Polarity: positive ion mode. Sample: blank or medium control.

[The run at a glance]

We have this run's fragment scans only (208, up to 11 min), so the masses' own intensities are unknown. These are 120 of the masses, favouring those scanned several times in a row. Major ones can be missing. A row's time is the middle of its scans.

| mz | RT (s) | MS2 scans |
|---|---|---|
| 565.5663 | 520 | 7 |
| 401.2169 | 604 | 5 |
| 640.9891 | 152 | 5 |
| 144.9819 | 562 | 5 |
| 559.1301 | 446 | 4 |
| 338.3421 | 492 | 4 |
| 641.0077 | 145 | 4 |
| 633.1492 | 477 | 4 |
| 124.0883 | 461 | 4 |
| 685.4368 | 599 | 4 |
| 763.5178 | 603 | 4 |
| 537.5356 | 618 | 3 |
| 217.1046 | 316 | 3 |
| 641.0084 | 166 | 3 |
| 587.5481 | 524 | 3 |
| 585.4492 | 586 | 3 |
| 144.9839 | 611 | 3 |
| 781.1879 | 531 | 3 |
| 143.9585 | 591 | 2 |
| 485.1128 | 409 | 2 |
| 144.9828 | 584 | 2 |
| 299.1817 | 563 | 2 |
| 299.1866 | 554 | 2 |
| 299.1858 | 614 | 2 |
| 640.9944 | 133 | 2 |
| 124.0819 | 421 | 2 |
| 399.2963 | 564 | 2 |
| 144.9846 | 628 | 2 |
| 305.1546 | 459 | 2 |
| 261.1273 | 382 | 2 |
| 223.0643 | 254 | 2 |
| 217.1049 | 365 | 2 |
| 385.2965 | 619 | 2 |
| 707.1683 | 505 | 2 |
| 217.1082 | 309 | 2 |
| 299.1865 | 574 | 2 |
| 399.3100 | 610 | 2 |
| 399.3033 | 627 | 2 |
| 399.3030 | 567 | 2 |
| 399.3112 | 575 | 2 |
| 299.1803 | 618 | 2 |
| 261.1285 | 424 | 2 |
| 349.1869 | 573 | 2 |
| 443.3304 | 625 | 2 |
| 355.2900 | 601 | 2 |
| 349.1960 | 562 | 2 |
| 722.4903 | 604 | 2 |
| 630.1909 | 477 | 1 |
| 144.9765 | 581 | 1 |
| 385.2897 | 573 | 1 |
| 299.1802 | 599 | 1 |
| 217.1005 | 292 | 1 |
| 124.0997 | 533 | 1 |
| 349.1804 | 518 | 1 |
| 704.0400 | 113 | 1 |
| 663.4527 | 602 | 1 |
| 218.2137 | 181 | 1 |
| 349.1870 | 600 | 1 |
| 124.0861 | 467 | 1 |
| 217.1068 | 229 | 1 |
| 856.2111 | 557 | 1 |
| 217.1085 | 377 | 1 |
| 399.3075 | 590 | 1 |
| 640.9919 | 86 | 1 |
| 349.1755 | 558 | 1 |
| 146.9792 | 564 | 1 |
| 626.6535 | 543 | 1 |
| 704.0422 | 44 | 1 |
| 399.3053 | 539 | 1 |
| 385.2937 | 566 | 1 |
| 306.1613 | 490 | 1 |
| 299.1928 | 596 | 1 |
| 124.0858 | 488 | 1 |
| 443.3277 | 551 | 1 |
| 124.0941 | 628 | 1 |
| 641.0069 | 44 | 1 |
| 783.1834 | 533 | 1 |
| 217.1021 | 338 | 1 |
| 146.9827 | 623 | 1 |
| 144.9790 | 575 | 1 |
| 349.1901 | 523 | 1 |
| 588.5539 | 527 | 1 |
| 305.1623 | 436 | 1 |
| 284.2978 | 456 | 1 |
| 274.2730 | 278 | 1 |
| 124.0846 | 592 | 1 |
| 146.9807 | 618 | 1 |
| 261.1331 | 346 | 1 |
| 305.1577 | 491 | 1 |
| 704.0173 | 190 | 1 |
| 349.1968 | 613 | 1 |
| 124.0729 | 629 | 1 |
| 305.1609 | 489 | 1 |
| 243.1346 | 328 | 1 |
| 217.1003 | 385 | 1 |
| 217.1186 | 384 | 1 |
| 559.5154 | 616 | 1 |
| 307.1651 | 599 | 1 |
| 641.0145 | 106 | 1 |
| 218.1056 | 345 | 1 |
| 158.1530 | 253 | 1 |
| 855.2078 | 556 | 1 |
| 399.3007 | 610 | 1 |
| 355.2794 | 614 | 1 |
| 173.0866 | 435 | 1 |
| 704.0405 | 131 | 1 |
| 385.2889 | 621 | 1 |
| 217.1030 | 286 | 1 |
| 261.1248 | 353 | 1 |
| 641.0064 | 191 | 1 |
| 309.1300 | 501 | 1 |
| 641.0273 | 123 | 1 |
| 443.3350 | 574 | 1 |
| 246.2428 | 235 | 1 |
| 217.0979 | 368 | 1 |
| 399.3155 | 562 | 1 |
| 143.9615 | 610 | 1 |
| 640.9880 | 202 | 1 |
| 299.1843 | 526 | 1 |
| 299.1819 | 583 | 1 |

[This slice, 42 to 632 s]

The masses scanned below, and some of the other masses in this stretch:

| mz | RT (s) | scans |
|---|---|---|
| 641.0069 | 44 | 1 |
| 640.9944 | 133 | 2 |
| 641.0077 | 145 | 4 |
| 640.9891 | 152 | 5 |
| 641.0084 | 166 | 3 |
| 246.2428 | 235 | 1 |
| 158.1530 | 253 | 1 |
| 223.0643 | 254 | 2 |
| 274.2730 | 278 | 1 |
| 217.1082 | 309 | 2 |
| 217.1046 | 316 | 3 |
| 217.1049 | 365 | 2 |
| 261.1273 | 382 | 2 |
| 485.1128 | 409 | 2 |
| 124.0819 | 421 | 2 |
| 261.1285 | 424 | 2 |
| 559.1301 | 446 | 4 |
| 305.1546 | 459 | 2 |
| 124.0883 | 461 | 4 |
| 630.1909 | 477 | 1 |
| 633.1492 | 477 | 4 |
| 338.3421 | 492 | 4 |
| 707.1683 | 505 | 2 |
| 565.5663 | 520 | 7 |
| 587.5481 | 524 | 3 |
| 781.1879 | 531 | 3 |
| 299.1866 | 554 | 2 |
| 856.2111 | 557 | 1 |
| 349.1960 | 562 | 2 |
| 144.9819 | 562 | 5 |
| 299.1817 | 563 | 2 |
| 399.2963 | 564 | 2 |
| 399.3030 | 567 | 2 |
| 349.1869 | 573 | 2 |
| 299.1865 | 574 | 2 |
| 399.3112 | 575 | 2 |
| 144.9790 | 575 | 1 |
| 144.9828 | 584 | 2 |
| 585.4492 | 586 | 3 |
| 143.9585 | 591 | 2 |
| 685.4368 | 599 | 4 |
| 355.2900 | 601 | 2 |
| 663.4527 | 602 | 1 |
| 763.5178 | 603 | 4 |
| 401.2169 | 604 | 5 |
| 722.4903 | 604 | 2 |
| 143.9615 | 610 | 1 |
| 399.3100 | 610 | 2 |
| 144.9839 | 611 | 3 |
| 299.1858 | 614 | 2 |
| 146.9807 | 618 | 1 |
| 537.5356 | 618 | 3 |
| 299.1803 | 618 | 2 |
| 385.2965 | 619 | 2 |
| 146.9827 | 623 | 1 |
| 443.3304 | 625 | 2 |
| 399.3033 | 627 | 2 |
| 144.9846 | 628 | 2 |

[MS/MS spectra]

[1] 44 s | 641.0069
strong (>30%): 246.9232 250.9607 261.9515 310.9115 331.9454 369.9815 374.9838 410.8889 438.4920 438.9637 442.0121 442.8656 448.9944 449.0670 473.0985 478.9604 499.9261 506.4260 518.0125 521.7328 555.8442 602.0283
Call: Likely inorganic or metal-containing ion.

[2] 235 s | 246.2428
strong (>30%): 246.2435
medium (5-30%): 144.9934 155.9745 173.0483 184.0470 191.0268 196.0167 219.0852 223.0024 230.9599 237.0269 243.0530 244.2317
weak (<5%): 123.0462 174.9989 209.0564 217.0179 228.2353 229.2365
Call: Best ion formula, uncertain: C14H32NO2+.

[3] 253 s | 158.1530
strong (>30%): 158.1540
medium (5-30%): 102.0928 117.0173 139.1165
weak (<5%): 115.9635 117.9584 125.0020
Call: Ion formula C9H20NO+; adduct and structure open. This scan alone may not settle the call.

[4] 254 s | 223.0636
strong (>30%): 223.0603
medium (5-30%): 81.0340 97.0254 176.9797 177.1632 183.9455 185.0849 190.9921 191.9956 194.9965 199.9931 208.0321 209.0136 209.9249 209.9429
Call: Likely siloxane background ion. This scan alone may not settle the call.

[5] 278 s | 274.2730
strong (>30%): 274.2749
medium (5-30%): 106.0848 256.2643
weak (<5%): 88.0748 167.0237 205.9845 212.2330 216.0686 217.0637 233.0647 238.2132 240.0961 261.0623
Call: Ion formula C16H36NO2+; adduct and structure open. This scan alone may not settle the call.

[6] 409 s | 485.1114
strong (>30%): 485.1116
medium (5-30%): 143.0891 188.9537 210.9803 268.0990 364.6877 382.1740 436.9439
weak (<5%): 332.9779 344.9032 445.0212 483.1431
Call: Best ion formula, uncertain: C23H21F3N2NaO3S+. Another ion of the same compound would help confirm this.

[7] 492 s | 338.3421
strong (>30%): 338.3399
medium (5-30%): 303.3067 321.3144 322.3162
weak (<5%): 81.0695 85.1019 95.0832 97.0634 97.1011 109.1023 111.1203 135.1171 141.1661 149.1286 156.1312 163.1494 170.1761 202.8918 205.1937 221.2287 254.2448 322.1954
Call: Ion formula C22H44NO+; adduct and structure open.

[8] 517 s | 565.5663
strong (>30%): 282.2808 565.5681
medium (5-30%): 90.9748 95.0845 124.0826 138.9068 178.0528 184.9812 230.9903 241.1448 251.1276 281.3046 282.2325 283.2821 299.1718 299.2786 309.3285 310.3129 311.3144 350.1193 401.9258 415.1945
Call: Ion formula C36H73N2O2+; adduct and structure open. This scan alone may not settle the call.

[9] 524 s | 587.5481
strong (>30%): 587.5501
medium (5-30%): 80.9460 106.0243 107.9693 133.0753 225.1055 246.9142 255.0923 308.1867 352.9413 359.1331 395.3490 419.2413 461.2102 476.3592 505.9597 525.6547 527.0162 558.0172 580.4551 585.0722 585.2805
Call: Best ion formula, uncertain: C36H72N2NaO2+. Another ion of the same compound would help confirm this.

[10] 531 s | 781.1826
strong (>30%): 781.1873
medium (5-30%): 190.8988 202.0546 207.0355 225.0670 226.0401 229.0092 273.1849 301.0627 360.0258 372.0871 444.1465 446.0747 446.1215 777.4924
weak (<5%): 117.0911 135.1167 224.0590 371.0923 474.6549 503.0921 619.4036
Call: No formula scored well. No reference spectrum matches.

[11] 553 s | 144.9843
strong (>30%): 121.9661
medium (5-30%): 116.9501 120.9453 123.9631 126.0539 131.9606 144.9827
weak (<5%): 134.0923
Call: Likely inorganic or metal-containing ion. This scan alone may not settle the call.

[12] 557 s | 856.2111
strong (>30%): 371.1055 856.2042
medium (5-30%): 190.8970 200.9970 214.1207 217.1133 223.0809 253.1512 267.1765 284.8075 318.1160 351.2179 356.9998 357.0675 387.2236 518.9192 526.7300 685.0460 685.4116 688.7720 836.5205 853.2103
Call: Best ion formula, uncertain: C42H40NaO18+. The selected precursor is its M+1 isotope peak.

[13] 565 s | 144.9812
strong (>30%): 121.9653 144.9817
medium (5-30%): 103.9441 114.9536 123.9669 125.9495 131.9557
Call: Likely inorganic or metal-containing ion.

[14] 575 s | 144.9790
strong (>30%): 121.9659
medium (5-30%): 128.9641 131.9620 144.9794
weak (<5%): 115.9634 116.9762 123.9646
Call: Likely inorganic or metal-containing ion. This scan alone may not settle the call.

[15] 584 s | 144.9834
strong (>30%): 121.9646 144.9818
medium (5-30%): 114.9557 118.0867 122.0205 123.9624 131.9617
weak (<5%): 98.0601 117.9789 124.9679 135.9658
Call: Likely inorganic or metal-containing ion.

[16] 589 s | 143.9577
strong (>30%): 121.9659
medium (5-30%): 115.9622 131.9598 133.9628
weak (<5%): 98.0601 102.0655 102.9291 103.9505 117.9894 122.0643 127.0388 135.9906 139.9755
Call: Likely inorganic or metal-containing ion. This scan alone may not settle the call.

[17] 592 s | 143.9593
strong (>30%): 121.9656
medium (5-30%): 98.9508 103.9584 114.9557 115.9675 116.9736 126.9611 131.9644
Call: Likely inorganic or metal-containing ion. This scan alone may not settle the call.

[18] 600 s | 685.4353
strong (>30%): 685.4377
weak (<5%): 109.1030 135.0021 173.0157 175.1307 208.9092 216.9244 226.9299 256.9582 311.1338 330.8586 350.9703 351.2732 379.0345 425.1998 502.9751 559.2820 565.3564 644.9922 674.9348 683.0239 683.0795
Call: Ion formula C42H63NaO4P+; adduct and structure open. Another ion of the same compound would help confirm this.

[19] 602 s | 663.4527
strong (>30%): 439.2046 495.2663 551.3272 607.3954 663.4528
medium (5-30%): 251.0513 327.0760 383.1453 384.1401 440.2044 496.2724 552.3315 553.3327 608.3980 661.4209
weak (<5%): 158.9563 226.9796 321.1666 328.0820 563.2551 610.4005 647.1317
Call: Likely Tris(2,4-di-tert-butylphenyl)phosphate, CC(C)(C)c1ccc(OP(=O)(Oc2ccc(C(C)(C)C)cc2C(C)(C)C)Oc2ccc(C(C)(C)C)cc2C(C)(C)C)c(C(C)(C)C)c1 (C42H63O4P, [M+H]+).

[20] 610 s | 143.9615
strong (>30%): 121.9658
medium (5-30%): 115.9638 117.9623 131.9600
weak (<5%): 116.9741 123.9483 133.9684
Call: Probably not a sample metabolite as such: iron adduct ion, FeC2H4N2O2+. This scan alone may not settle the call.

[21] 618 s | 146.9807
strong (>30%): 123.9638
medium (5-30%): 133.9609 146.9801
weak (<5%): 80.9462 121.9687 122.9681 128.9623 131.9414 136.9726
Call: Likely inorganic or metal-containing ion.

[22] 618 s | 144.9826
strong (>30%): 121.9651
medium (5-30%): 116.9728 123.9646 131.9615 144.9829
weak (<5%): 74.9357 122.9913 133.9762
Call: Likely inorganic or metal-containing ion.

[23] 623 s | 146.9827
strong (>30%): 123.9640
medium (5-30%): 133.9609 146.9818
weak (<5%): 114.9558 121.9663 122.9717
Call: Likely inorganic or metal-containing ion.

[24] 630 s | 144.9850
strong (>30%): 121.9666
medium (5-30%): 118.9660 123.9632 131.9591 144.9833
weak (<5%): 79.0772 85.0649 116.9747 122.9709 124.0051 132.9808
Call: Likely inorganic or metal-containing ion. This scan alone may not settle the call.

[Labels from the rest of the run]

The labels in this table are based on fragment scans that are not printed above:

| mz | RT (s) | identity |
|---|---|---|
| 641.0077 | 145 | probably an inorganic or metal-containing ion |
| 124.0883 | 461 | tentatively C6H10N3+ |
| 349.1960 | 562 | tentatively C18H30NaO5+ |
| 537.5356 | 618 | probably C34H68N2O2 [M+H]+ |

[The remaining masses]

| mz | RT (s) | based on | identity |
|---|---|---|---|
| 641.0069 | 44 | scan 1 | probably an inorganic or metal-containing ion |
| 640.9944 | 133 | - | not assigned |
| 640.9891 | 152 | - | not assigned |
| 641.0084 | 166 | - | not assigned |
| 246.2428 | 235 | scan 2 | tentatively C14H32NO2+ |
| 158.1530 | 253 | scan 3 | probably C9H20NO+ |
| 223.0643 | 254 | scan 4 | probably a siloxane background ion |
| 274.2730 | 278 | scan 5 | probably C16H36NO2+ |
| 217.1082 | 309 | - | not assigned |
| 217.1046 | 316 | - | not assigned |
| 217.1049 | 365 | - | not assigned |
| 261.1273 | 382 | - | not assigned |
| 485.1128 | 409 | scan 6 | tentatively C23H21F3N2NaO3S+ |
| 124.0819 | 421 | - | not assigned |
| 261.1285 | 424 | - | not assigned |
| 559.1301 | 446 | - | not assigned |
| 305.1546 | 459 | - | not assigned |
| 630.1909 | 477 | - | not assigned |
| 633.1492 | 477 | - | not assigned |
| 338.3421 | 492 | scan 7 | probably C22H44NO+ |
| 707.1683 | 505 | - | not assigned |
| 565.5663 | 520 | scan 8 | probably C36H73N2O2+ |
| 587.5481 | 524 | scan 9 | tentatively C36H72N2NaO2+ |
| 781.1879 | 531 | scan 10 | not assigned |
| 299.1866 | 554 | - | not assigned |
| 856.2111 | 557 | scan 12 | perhaps an isotope peak of C42H40NaO18+ |
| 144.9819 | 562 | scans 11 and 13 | probably an inorganic or metal-containing ion |
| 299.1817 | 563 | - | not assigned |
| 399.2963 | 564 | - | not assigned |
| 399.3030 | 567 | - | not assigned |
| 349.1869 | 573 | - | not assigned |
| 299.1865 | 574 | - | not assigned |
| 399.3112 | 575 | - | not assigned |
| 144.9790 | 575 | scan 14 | probably an inorganic or metal-containing ion |
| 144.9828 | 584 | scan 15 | probably an inorganic or metal-containing ion |
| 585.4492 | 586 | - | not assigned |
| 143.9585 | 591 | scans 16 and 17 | probably an inorganic or metal-containing ion |
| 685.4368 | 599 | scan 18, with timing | probably [M+Na]+ of the molecule that gives 663.4527 (likely Tris(2,4-di-tert-butylphenyl)phosphate), usually a lab contaminant |
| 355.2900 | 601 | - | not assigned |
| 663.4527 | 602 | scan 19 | likely Tris(2,4-di-tert-butylphenyl)phosphate, C42H63O4P [M+H]+, usually a lab contaminant |
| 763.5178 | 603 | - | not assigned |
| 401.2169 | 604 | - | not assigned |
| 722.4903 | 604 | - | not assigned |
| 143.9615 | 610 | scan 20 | probably an iron adduct ion |
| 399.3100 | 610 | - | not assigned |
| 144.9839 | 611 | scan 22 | probably an inorganic or metal-containing ion |
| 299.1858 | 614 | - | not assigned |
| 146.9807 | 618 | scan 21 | probably an inorganic or metal-containing ion |
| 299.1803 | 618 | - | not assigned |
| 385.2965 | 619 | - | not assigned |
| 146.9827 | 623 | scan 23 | probably an inorganic or metal-containing ion |
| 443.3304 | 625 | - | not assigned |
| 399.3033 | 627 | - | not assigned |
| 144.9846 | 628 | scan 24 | probably an inorganic or metal-containing ion |

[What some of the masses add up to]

- At 602 s, 2 masses probably come from one molecule, likely Tris(2,4-di-tert-butylphenyl)phosphate (C42H63O4P), usually a lab contaminant: 663.4527 [M+H]+ and 685.4368 [M+Na]+.